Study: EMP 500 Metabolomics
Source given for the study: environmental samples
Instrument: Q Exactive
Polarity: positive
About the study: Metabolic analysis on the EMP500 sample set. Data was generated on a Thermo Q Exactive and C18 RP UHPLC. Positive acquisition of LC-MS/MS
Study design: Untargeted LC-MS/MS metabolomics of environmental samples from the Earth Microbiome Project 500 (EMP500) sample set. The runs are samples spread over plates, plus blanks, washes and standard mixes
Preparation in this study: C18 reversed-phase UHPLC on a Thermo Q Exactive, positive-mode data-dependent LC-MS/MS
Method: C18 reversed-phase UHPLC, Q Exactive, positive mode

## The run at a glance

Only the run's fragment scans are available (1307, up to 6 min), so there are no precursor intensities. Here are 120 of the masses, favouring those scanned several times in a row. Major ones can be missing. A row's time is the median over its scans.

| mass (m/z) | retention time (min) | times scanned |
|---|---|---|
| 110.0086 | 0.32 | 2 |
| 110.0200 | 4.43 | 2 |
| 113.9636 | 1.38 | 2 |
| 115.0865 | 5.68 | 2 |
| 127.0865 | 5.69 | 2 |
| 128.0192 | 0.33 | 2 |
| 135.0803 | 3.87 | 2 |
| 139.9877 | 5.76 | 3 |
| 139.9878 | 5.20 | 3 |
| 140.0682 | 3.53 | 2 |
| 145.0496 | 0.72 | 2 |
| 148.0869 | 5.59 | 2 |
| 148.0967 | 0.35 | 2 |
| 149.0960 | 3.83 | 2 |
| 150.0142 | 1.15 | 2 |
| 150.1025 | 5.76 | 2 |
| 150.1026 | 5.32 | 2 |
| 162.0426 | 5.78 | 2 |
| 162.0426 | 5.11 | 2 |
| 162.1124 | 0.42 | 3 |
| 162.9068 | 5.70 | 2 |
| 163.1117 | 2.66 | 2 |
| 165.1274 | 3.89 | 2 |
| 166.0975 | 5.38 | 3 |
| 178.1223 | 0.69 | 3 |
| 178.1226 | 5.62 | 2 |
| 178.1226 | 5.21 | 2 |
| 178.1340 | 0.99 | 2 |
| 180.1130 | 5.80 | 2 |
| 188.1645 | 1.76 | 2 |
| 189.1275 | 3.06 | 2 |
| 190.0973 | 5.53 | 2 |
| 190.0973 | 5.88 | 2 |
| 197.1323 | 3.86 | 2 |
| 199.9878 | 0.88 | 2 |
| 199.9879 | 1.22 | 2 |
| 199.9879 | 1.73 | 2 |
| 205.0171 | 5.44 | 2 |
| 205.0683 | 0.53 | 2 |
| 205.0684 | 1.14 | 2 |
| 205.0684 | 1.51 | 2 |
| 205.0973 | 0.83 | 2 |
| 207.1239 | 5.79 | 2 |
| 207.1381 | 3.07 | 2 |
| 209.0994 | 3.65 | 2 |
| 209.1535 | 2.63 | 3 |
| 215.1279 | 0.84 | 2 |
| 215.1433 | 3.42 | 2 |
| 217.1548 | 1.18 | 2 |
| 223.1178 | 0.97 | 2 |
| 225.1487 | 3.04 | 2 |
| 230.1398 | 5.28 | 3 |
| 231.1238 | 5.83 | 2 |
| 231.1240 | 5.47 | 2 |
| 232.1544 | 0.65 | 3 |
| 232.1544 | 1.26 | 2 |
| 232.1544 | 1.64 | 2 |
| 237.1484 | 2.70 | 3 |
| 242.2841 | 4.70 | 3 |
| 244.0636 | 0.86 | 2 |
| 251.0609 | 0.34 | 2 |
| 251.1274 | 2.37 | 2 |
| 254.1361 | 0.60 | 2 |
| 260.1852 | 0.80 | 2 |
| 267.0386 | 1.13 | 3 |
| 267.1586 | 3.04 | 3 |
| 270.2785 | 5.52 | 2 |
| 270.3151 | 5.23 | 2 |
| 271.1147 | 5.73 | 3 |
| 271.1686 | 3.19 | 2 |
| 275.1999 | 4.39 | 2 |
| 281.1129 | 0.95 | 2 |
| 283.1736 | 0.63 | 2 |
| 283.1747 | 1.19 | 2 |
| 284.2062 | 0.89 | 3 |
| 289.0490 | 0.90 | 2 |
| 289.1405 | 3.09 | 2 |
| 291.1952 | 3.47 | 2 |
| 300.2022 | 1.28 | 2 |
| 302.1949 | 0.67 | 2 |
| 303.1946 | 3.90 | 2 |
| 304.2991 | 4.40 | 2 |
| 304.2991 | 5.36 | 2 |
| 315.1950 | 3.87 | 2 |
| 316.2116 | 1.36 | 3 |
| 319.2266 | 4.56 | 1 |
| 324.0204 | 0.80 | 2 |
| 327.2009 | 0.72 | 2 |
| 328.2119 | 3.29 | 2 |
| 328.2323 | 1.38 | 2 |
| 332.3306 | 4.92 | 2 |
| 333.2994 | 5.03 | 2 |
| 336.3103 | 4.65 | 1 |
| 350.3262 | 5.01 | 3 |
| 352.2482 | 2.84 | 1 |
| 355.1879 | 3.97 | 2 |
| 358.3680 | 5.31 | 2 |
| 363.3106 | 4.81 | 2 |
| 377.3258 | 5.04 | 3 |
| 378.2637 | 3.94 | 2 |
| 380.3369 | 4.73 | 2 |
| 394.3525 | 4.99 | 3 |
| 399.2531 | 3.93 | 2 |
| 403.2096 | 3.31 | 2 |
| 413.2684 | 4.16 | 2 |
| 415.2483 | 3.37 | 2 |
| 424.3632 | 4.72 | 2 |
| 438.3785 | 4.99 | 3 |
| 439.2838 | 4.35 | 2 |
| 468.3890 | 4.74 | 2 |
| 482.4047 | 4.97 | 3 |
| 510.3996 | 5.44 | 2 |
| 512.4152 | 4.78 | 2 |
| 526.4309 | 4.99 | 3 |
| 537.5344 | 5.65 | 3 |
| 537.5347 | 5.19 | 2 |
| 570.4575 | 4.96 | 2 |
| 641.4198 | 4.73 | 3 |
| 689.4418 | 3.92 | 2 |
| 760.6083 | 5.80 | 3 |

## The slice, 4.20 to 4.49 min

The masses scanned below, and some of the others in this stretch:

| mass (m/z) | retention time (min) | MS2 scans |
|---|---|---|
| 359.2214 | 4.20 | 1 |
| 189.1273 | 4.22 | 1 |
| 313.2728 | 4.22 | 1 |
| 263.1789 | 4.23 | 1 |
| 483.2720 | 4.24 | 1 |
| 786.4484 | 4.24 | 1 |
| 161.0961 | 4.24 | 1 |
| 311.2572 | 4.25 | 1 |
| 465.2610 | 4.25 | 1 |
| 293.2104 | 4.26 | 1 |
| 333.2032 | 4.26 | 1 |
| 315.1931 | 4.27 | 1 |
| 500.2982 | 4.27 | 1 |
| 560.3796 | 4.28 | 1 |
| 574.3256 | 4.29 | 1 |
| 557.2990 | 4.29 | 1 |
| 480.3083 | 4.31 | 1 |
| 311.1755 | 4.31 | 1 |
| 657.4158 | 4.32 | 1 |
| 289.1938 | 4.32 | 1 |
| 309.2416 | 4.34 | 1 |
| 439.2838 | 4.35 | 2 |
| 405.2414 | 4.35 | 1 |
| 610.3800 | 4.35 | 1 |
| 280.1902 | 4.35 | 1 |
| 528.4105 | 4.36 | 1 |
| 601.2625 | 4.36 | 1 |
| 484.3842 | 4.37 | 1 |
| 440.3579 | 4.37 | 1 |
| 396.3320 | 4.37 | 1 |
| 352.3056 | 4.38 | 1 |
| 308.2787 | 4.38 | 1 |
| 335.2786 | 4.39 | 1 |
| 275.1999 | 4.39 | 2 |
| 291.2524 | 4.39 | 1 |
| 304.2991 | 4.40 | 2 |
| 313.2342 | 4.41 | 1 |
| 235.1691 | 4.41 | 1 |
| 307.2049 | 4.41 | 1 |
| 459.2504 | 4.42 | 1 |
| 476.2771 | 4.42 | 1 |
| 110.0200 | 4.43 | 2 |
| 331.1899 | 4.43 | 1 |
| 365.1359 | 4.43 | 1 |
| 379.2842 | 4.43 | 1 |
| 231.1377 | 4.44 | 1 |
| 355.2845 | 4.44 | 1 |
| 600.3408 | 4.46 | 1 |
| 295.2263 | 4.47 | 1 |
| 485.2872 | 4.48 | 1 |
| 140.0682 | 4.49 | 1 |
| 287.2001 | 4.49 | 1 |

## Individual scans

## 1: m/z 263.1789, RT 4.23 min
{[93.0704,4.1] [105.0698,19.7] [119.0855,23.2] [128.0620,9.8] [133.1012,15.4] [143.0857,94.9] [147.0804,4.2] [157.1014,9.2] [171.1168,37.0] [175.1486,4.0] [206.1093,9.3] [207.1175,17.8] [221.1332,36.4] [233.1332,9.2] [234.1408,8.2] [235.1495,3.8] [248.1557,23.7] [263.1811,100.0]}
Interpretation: Ion formula C20H23+; adduct and structure open.
Peak assignments: 93.0704 = C7H9+ | 105.0698 = C8H9+ | 119.0855 = C9H11+ | 128.0620 = C10H8+• | 133.1012 = C10H13+ | 143.0857 = C11H11+ | 157.1014 = C12H13+ | 171.1168 = C13H15+ | 175.1486 = C13H19+ | 207.1175 = C16H15+ | 221.1332 = C17H17+ | 233.1332 = C18H17+ | 248.1557 = C19H20+• | 263.1811 = C20H23+ (precursor)

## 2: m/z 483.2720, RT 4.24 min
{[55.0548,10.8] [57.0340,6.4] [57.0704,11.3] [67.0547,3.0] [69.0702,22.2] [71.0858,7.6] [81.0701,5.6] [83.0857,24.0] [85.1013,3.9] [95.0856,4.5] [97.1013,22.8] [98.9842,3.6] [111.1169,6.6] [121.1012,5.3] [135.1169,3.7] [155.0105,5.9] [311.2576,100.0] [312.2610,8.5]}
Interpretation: Likely formula C22H43O9P ([M+H]+, ion C22H44O9P+). Likely class: Glycerophospholipids.
Peak assignments: 55.0548 = C4H7+ | 57.0340 = C3H5O+ | 57.0704 = C4H9+ | 69.0702 = C5H9+ | 71.0858 = C5H11+ | 81.0701 = C6H9+ | 83.0857 = C6H11+ | 95.0856 = C7H11+ | 97.1013 = C7H13+ | 111.1169 = C8H15+ | 121.1012 = C9H13+ | 155.0105 = C3H8O5P+ | 311.2576 = C19H35O3+

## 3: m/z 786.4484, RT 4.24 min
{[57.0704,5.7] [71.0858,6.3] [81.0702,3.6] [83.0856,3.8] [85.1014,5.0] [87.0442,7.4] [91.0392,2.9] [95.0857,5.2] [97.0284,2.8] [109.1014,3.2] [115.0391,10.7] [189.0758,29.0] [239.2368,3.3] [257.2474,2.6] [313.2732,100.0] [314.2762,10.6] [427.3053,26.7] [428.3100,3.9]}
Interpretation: Likely formula C36H64O17 ([M+NH4]+, ion C36H68NO17+).
Peak assignments: 57.0704 = C4H9+ | 71.0858 = C5H11+ | 85.1014 = C6H13+ | 87.0442 = C4H7O2+ | 95.0857 = C7H11+ | 115.0391 = C5H7O3+ | 189.0758 = C8H13O5+ | 313.2732 = C19H37O3+ | 427.3053 = C24H43O6+

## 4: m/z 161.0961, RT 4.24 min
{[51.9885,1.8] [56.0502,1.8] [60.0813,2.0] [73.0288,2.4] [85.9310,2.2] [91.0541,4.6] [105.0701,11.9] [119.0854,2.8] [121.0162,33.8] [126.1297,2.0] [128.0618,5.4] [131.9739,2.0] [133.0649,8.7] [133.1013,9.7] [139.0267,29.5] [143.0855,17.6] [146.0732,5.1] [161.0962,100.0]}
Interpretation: Ion formula C11H13O+; adduct and structure open.

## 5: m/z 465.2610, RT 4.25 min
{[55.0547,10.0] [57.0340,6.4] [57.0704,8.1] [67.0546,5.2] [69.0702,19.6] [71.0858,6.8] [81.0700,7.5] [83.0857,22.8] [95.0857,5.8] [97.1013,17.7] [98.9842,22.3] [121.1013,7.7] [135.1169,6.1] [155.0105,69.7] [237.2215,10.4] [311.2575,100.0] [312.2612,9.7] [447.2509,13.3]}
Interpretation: Elutes with scan 2, and together they fit one molecule, C22H43O9P, as [M+H]+ there and [M+H-H2O]+ here. A weak lead: LPG 16:1, C22H43O9P, [M+H-H2O]+.
Peak assignments: 55.0547 = C4H7+ | 57.0340 = C3H5O+ | 57.0704 = C4H9+ | 67.0546 = C5H7+ | 69.0702 = C5H9+ | 71.0858 = C5H11+ | 81.0700 = C6H9+ | 83.0857 = C6H11+ | 95.0857 = C7H11+ | 97.1013 = C7H13+ | 98.9842 = H4O4P+ | 121.1013 = C9H13+ | 135.1169 = C10H15+ | 155.0105 = C3H8O5P+ | 237.2215 = C16H29O+ | 311.2575 = C19H35O3+ | 447.2509 = C22H40O7P+

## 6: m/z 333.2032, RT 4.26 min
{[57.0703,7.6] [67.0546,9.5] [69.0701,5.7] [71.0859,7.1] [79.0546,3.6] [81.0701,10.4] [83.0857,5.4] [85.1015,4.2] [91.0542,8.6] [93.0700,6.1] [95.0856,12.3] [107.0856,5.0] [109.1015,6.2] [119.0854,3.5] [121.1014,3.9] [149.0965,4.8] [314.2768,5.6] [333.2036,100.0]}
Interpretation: Likely formula C18H30O4 ([M+Na]+, ion C18H30NaO4+).
Peak assignments: 57.0703 = C4H9+ | 67.0546 = C5H7+ | 69.0701 = C5H9+ | 71.0859 = C5H11+ | 79.0546 = C6H7+ | 81.0701 = C6H9+ | 83.0857 = C6H11+ | 85.1015 = C6H13+ | 91.0542 = C7H7+ | 93.0700 = C7H9+ | 95.0856 = C7H11+ | 107.0856 = C8H11+ | 109.1015 = C8H13+ | 119.0854 = C9H11+ | 121.1014 = C9H13+ | 149.0965 = C10H13O+ | 333.2036 = C18H30NaO4+ (precursor)

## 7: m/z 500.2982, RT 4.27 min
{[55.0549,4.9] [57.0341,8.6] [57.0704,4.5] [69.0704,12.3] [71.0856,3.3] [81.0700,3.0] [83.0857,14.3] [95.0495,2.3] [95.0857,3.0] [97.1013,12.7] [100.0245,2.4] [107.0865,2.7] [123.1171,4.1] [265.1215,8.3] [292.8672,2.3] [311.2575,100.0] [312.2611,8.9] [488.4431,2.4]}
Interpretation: Elutes with scan 2, and together they fit one molecule, C22H43O9P, as [M+H]+ there and [M+NH4]+ here. Probably LPG 16:1, C22H43O9P, as [M+NH4]+.
Peak assignments: 55.0549 = C4H7+ | 57.0341 = C3H5O+ | 57.0704 = C4H9+ | 69.0704 = C5H9+ | 83.0857 = C6H11+ | 97.1013 = C7H13+ | 123.1171 = C9H15+ | 265.1215 = C18H17O2+ | 311.2575 = C19H35O3+

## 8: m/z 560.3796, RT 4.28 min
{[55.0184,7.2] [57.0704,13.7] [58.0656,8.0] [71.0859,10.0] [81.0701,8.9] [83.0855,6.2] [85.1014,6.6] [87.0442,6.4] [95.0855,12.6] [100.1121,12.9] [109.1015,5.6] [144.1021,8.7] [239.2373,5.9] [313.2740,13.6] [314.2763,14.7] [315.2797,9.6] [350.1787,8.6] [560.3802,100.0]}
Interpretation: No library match. No confident formula. Low-mass fragments fit 144.1021 C7H14NO2+, 109.1015 C8H13+, 100.1121 C6H14N+, 95.0855 C7H11+, 87.0442 C4H7O2+, 85.1014 C6H13+, 83.0855 C6H11+, 81.0701 C6H9+, 71.0859 C5H11+, 58.0656 C3H8N+, 57.0704 C4H9+, 55.0184 C3H3O+.

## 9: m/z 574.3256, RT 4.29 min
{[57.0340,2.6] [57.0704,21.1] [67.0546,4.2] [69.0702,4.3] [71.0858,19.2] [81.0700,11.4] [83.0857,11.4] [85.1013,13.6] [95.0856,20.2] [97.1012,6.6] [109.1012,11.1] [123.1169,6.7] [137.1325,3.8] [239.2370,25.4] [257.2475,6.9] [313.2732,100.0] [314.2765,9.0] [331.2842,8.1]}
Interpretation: A weak lead: SQMG 16:0, C25H48O11S, [M+NH4]+.
Peak assignments: 57.0704 = C4H9+ | 67.0546 = C5H7+ | 69.0702 = C5H9+ | 71.0858 = C5H11+ | 81.0700 = C6H9+ | 83.0857 = C6H11+ | 85.1013 = C6H13+ | 95.0856 = C7H11+ | 97.1012 = C7H13+ | 109.1012 = C8H13+ | 123.1169 = C9H15+ | 239.2370 = C16H31O+ | 257.2475 = C16H33O2+ | 313.2732 = C19H37O3+ | 331.2842 = C19H39O4+

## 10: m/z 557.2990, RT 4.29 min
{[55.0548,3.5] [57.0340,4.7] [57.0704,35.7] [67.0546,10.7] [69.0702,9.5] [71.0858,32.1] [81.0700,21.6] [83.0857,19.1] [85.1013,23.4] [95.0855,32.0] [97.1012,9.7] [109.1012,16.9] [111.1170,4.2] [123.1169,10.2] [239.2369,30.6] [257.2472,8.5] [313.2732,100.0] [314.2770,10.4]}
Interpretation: Elutes with scan 9, and the two masses fit one molecule, C25H48O11S, as [M+NH4]+ there and [M+H]+ here. Probably SQMG 16:0, C25H48O11S, as [M+H]+.
Peak assignments: 57.0340 = C3H5O+ | 57.0704 = C4H9+ | 67.0546 = C5H7+ | 69.0702 = C5H9+ | 71.0858 = C5H11+ | 81.0700 = C6H9+ | 83.0857 = C6H11+ | 85.1013 = C6H13+ | 95.0855 = C7H11+ | 97.1012 = C7H13+ | 109.1012 = C8H13+ | 111.1170 = C8H15+ | 123.1169 = C9H15+ | 239.2369 = C16H31O+ | 257.2472 = C16H33O2+ | 313.2732 = C19H37O3+

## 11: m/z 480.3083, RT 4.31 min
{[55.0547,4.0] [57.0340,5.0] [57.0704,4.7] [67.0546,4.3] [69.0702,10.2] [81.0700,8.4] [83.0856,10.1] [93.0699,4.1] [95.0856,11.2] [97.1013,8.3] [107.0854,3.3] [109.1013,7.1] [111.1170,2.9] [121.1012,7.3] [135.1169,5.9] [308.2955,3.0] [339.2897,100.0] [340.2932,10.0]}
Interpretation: lysophosphatidylethanolamine; LPE 18:1; C23H46NO7P; [M+H]+.
Peak assignments: 57.0340 = C3H5O+ | 57.0704 = C4H9+ | 67.0546 = C5H7+ | 69.0702 = C5H9+ | 81.0700 = C6H9+ | 83.0856 = C6H11+ | 93.0699 = C7H9+ | 95.0856 = C7H11+ | 97.1013 = C7H13+ | 109.1013 = C8H13+ | 121.1012 = C9H13+ | 135.1169 = C10H15+ | 339.2897 = C21H39O3+

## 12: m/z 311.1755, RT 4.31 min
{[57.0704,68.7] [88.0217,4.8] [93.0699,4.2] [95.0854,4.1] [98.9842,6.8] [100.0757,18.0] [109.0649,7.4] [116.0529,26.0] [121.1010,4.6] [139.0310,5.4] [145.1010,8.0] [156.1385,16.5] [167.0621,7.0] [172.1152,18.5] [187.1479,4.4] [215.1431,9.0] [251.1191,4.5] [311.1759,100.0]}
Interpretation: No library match. No confident formula. Low-mass fragments fit 156.1385 C9H18NO+, 145.1010 C11H13+, 121.1010 C9H13+, 109.0649 C7H9O+, 100.0757 C5H10NO+, 95.0854 C7H11+, 93.0699 C7H9+, 57.0704 C4H9+.

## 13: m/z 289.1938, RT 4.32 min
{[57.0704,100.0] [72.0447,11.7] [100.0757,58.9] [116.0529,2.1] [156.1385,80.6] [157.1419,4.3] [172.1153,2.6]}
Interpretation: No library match. Ranked ion formulas (unconfirmed): C14H29N2O2S+ 0.76. The first would be C14H28N2O2S as [M+H]+. Assuming C14H29N2O2S+: peaks explained: 156.1385 C9H18NO+, 100.0757 C5H10NO+, 72.0447 C3H6NO+, 57.0704 C4H9+.

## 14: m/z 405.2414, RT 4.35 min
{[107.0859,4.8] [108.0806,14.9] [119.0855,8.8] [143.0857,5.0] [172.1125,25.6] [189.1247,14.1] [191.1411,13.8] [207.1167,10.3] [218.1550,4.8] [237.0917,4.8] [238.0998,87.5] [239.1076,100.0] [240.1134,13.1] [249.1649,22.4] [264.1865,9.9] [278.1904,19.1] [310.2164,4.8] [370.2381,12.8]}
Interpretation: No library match. No confident formula. Low-mass fragments fit 172.1125 C12H14N+, 119.0855 C9H11+, 108.0806 C7H10N+.

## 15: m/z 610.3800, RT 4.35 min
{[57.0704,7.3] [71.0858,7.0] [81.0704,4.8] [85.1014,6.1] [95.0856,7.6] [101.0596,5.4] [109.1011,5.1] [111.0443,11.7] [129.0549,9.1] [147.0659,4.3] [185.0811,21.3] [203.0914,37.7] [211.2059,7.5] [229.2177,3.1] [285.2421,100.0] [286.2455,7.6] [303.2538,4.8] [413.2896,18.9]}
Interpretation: Tentative composition C30H52N5O8+. This spectrum alone may not be enough to confirm it.
Peak assignments: 57.0704 = C4H9+ | 71.0858 = C5H11+ | 81.0704 = C6H9+ | 85.1014 = C6H13+ | 95.0856 = C7H11+ | 101.0596 = C5H9O2+ | 109.1011 = C8H13+ | 111.0443 = C6H7O2+ | 129.0549 = C6H9O3+ | 185.0811 = C9H13O4+ | 203.0914 = C9H15O5+ | 211.2059 = C14H27O+ | 285.2421 = C17H33O3+

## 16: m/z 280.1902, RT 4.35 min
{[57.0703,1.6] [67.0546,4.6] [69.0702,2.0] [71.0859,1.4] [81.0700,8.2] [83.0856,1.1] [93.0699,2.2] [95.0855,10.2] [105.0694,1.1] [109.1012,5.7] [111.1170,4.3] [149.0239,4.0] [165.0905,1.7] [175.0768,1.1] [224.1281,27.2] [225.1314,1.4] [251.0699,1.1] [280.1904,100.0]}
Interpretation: Ion formula C16H26NO3+; adduct and structure open.
Peak assignments: 57.0703 = C4H9+ | 67.0546 = C5H7+ | 69.0702 = C5H9+ | 71.0859 = C5H11+ | 81.0700 = C6H9+ | 83.0856 = C6H11+ | 93.0699 = C7H9+ | 95.0855 = C7H11+ | 105.0694 = C8H9+ | 109.1012 = C8H13+ | 111.1170 = C8H15+ | 149.0239 = C8H5O3+ | 165.0905 = C10H13O2+ | 224.1281 = C12H18NO3+ | 280.1904 = C16H26NO3+ (precursor)

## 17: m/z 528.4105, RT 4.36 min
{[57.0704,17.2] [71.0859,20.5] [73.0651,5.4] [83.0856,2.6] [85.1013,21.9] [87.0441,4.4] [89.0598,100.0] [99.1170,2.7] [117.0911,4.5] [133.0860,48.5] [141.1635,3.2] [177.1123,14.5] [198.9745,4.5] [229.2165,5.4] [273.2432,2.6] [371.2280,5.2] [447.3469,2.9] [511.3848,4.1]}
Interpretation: Likely CCCCCCCCCCOCCOCCOCCOCCOCCOCCOCCOCCO or a close isomer (C26H54O9, [M+NH4]+). Likely class: Organooxygen compounds.
Peak assignments: 57.0704 = C4H9+ | 71.0859 = C5H11+ | 73.0651 = C4H9O+ | 85.1013 = C6H13+ | 87.0441 = C4H7O2+ | 89.0598 = C4H9O2+ | 117.0911 = C6H13O2+ | 133.0860 = C6H13O3+ | 177.1123 = C8H17O4+ | 229.2165 = C14H29O2+ | 371.2280 = C16H35O9+ | 511.3848 = C26H55O9+

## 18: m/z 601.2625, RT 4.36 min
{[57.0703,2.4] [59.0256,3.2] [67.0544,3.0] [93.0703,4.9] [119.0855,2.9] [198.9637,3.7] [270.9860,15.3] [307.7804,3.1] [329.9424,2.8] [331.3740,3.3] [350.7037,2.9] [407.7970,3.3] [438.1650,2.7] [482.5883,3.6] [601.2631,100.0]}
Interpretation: Appears at about the same time as scan 10, and together they fit one molecule, C25H48O11S, as [M+H]+ there and [M+2Na-H]+ here. From this scan alone: Tentative composition C30H42NaO11+.
Peak assignments: 57.0703 = C4H9+ | 67.0544 = C5H7+ | 93.0703 = C7H9+ | 119.0855 = C9H11+ | 438.1650 = C23H27NaO7+• | 601.2631 = C30H42NaO11+ (precursor)

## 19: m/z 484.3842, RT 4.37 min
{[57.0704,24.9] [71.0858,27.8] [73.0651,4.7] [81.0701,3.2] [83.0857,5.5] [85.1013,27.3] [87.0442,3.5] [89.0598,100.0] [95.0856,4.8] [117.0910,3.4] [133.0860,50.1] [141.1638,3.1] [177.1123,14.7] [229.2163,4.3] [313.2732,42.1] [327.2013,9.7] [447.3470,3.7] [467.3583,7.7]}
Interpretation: [M+NH4]+ of C24H50O8; a weak lead is CCCCCCCCCCOCCOCCOCCOCCOCCOCCOCCO or something close to it. Likely class: Organooxygen compounds.
Peak assignments: 57.0704 = C4H9+ | 71.0858 = C5H11+ | 73.0651 = C4H9O+ | 83.0857 = C6H11+ | 85.1013 = C6H13+ | 89.0598 = C4H9O2+ | 95.0856 = C7H11+ | 133.0860 = C6H13O3+ | 177.1123 = C8H17O4+ | 229.2163 = C14H29O2+ | 327.2013 = C14H31O8+ | 467.3583 = C24H51O8+

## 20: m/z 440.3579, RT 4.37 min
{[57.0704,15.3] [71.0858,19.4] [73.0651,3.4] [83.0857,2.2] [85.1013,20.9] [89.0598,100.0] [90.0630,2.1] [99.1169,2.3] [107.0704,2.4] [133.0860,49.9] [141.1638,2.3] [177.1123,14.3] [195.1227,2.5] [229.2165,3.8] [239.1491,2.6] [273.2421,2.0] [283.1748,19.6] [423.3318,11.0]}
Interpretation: [M+NH4]+ of C22H46O7; a weak lead is CCCCCCCCCCOCCOCCOCCOCCOCCOCCO or something close to it. Likely class: Organooxygen compounds.
Peak assignments: 57.0704 = C4H9+ | 71.0858 = C5H11+ | 85.1013 = C6H13+ | 89.0598 = C4H9O2+ | 133.0860 = C6H13O3+ | 177.1123 = C8H17O4+ | 283.1748 = C12H27O7+ | 423.3318 = C22H47O7+

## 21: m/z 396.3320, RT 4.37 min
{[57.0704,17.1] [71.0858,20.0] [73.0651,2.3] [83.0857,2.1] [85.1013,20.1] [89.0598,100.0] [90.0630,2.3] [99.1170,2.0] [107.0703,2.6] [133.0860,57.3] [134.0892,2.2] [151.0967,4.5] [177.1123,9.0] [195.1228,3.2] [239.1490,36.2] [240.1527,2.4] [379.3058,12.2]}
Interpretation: [M+NH4]+ of C20H42O6; a weak lead is 2-[2-[2-[2-(2-decoxyethoxy)ethoxy]ethoxy]ethoxy]ethanol, CCCCCCCCCCOCCOCCOCCOCCOCCO or something close to it. Likely class: Organooxygen compounds.
Peak assignments: 57.0704 = C4H9+ | 71.0858 = C5H11+ | 85.1013 = C6H13+ | 89.0598 = C4H9O2+ | 133.0860 = C6H13O3+ | 151.0967 = C6H15O4+ | 177.1123 = C8H17O4+ | 239.1490 = C10H23O6+ | 379.3058 = C20H43O6+

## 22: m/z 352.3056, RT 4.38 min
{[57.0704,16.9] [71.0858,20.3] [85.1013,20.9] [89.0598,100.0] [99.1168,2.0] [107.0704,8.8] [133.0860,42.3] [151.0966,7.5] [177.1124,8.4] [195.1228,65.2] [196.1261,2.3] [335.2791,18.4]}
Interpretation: Likely formula C18H38O5 ([M+NH4]+, ion C18H42NO5+). Likely class: Organooxygen compounds.
Structure candidates for C18H38O5 [M+NH4]+, most likely first: 2-[2-[2-(2-decoxyethoxy)ethoxy]ethoxy]ethanol, CCCCCCCCCCOCCOCCOCCOCCO: 0.37 | 2-[2-[2-[2-(8-methylnonoxy)ethoxy]ethoxy]ethoxy]ethanol, CC(C)CCCCCCCOCCOCCOCCOCCO: 0.05 | none of these: 0.58
Peak assignments: 57.0704 = C4H9+ | 71.0858 = C5H11+ | 85.1013 = C6H13+ | 107.0704 = C4H11O3+ | 151.0966 = C6H15O4+ | 195.1228 = C8H19O5+ | 335.2791 = C18H39O5+

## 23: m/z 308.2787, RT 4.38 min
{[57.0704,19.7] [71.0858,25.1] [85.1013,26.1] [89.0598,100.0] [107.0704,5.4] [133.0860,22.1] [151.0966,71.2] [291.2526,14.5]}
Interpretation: [M+NH4]+ of C16H34O4; a weak lead is 2-[2-(2-decoxyethoxy)ethoxy]ethanol, CCCCCCCCCCOCCOCCOCCO or something close to it. Likely class: Organooxygen compounds.
Structure candidates for C16H34O4 [M+NH4]+, most likely first: 2-[2-(2-decoxyethoxy)ethoxy]ethanol, CCCCCCCCCCOCCOCCOCCO: 0.49 | 2-[2-[2-(8-methylnonoxy)ethoxy]ethoxy]ethanol, CC(C)CCCCCCCOCCOCCOCCO: 0.14 | 2-[2-[2-(3-methylnonoxy)ethoxy]ethoxy]ethanol, CCCCCCC(C)CCOCCOCCOCCO: 0.06 | 2-[2-[2-(7-methylnonoxy)ethoxy]ethoxy]ethanol, CCC(C)CCCCCCOCCOCCOCCO: 0.04 | none of these: 0.27
Peak assignments: 57.0704 = C4H9+ | 71.0858 = C5H11+ | 85.1013 = C6H13+ | 107.0704 = C4H11O3+ | 151.0966 = C6H15O4+ | 291.2526 = C16H35O4+

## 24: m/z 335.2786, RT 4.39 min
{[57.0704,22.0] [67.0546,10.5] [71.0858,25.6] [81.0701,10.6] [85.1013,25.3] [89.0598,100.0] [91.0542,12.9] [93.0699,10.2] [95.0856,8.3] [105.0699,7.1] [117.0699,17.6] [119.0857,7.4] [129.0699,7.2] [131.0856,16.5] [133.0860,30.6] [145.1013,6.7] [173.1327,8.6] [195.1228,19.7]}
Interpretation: Appears at about the same time as scan 22, and the two masses fit one molecule, C18H38O5, as [M+NH4]+ there and [M+H]+ here. So this ion is probably C18H39O5+.
Structure candidates for C18H38O5 [M+H]+, most likely first: 2-[2-[2-(2-decoxyethoxy)ethoxy]ethoxy]ethanol, CCCCCCCCCCOCCOCCOCCOCCO: 0.49 | none of these: 0.51
Peak assignments: 57.0704 = C4H9+ | 67.0546 = C5H7+ | 71.0858 = C5H11+ | 81.0701 = C6H9+ | 85.1013 = C6H13+ | 91.0542 = C7H7+ | 93.0699 = C7H9+ | 95.0856 = C7H11+ | 105.0699 = C8H9+ | 117.0699 = C9H9+ | 119.0857 = C9H11+ | 131.0856 = C10H11+ | 145.1013 = C11H13+ | 173.1327 = C13H17+ | 195.1228 = C8H19O5+

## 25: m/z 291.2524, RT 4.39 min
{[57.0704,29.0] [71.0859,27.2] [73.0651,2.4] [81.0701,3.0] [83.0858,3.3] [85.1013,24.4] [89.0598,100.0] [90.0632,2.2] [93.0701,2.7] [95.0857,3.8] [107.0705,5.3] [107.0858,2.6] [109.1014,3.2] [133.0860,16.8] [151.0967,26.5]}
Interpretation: Elutes with scan 23, and the two masses fit one molecule, C16H34O4, as [M+NH4]+ there and [M+H]+ here. [M+H]+ of C16H34O4; a weak lead is 2-[2-(2-decoxyethoxy)ethoxy]ethanol, CCCCCCCCCCOCCOCCOCCO or something close to it. Likely class: Organooxygen compounds.
Peak assignments: 57.0704 = C4H9+ | 71.0859 = C5H11+ | 85.1013 = C6H13+ | 107.0705 = C4H11O3+ | 151.0967 = C6H15O4+

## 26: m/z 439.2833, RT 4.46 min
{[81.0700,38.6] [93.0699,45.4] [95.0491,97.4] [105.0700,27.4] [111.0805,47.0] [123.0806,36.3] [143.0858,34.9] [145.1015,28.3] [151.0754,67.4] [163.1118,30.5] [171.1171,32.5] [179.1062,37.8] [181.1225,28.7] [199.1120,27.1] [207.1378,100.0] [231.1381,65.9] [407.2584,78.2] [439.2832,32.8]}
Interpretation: Tentative composition C28H39O4+.
Peak assignments: 81.0700 = C6H9+ | 93.0699 = C7H9+ | 95.0491 = C6H7O+ | 105.0700 = C8H9+ | 111.0805 = C7H11O+ | 123.0806 = C8H11O+ | 143.0858 = C11H11+ | 145.1015 = C11H13+ | 151.0754 = C9H11O2+ | 163.1118 = C11H15O+ | 171.1171 = C13H15+ | 179.1062 = C11H15O2+ | 181.1225 = C11H17O2+ | 199.1120 = C14H15O+ | 207.1378 = C13H19O2+ | 231.1381 = C15H19O2+ | 407.2584 = C27H35O3+ | 439.2832 = C28H39O4+ (precursor)

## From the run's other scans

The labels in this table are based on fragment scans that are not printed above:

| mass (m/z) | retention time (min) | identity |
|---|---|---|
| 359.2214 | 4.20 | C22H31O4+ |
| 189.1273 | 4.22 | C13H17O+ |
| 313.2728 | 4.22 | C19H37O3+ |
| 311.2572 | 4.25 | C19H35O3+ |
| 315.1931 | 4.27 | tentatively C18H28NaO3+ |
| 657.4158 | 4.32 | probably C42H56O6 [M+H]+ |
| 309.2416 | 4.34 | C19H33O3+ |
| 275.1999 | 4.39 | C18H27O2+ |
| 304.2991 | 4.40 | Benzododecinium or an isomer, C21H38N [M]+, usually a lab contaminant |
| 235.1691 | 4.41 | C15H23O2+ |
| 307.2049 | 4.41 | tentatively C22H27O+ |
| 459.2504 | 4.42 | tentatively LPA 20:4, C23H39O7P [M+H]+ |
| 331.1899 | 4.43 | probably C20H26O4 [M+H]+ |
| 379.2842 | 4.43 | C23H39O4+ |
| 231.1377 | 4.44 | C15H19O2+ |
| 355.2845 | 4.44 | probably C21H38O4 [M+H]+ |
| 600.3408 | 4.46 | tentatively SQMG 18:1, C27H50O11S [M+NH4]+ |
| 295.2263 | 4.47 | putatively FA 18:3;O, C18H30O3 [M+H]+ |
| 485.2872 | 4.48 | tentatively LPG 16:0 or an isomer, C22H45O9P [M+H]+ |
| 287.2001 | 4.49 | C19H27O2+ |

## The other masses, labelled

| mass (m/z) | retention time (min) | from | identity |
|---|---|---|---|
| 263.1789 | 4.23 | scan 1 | C20H23+ |
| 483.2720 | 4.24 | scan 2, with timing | probably [M+H]+ of the molecule that gives 500.2982 (likely LPG 16:1) |
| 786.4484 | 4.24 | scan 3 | probably C36H64O17 [M+NH4]+ |
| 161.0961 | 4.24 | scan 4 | probably C11H13O+ |
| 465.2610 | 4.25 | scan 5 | tentatively LPG 16:1, C22H43O9P [M+H-H2O]+ |
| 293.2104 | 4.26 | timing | probably [M+H-H2O]+ of the molecule that gives 333.2032 (C18H30O4) |
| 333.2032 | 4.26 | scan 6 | probably C18H30O4 [M+Na]+ |
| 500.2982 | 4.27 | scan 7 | likely LPG 16:1, C22H43O9P [M+NH4]+ |
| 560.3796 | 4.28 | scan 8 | not assigned |
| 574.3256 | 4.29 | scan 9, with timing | probably [M+NH4]+ of the molecule that gives 557.2990 (likely SQMG 16:0) |
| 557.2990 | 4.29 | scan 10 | likely SQMG 16:0, C25H48O11S [M+H]+ |
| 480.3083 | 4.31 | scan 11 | LPE 18:1, C23H46NO7P [M+H]+ |
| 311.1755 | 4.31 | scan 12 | not assigned |
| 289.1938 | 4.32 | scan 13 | not assigned |
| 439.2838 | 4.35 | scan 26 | tentatively C28H39O4+ |
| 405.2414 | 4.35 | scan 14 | not assigned |
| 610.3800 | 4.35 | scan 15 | tentatively C30H52N5O8+ |
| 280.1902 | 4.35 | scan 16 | C16H26NO3+ |
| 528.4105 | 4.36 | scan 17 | likely CCCCCCCCCCOCCOCCOCCOCCOCCOCCOCCOCCO or an isomer, C26H54O9 [M+NH4]+, usually a lab contaminant |
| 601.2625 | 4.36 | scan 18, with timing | tentatively C30H42NaO11+, though it may just be [M+2Na-H]+ of the molecule that gives 557.2990 (likely SQMG 16:0) |
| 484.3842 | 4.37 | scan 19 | tentatively CCCCCCCCCCOCCOCCOCCOCCOCCOCCOCCO or an isomer, C24H50O8 [M+NH4]+, usually a lab contaminant |
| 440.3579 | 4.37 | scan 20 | tentatively CCCCCCCCCCOCCOCCOCCOCCOCCOCCO or an isomer, C22H46O7 [M+NH4]+, usually a lab contaminant |
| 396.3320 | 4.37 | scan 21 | tentatively 2-[2-[2-[2-(2-decoxyethoxy)ethoxy]ethoxy]ethoxy]ethanol or an isomer, C20H42O6 [M+NH4]+, usually a lab contaminant |
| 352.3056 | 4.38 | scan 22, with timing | probably [M+NH4]+ of the molecule that gives 335.2786 (C18H38O5) |
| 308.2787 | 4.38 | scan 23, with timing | probably [M+NH4]+ of the molecule that gives 291.2524 (tentatively 2-[2-(2-decoxyethoxy)ethoxy]ethanol or an isomer), usually a lab contaminant |
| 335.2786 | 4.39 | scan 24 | probably C18H38O5 [M+H]+ |
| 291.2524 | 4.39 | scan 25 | tentatively 2-[2-(2-decoxyethoxy)ethoxy]ethanol or an isomer, C16H34O4 [M+H]+, usually a lab contaminant |
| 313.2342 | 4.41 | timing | probably [M+Na]+ of the molecule that gives 291.2524 (tentatively 2-[2-(2-decoxyethoxy)ethoxy]ethanol or an isomer), usually a lab contaminant |
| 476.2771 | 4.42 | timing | probably [M+NH4]+ of the molecule that gives 459.2504 (tentatively LPA 20:4) |
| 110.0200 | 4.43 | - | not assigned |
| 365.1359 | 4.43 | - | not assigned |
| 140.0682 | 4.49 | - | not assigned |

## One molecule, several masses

- At 4.26 min, 2 masses probably come from one molecule, C18H30O4: 333.2032 [M+Na]+ and 293.2104 [M+H-H2O]+.
- At 4.27 min, 2 masses probably come from one molecule, likely LPG 16:1 (C22H43O9P): 500.2982 [M+NH4]+ and 483.2720 [M+H]+.
- At 4.29 min, 2 masses probably come from one molecule, likely SQMG 16:0 (C25H48O11S): 557.2990 [M+H]+ and 574.3256 [M+NH4]+.
- At 4.39 min, 2 masses probably come from one molecule, C18H38O5: 335.2786 [M+H]+ and 352.3056 [M+NH4]+.
- At 4.39 min, 3 masses probably come from one molecule, tentatively 2-[2-(2-decoxyethoxy)ethoxy]ethanol or an isomer (C16H34O4), usually a lab contaminant: 291.2524 [M+H]+, 313.2342 [M+Na]+ and 308.2787 [M+NH4]+.
- At 4.42 min, 2 masses probably come from one molecule, tentatively LPA 20:4 (C23H39O7P): 459.2504 [M+H]+ and 476.2771 [M+NH4]+.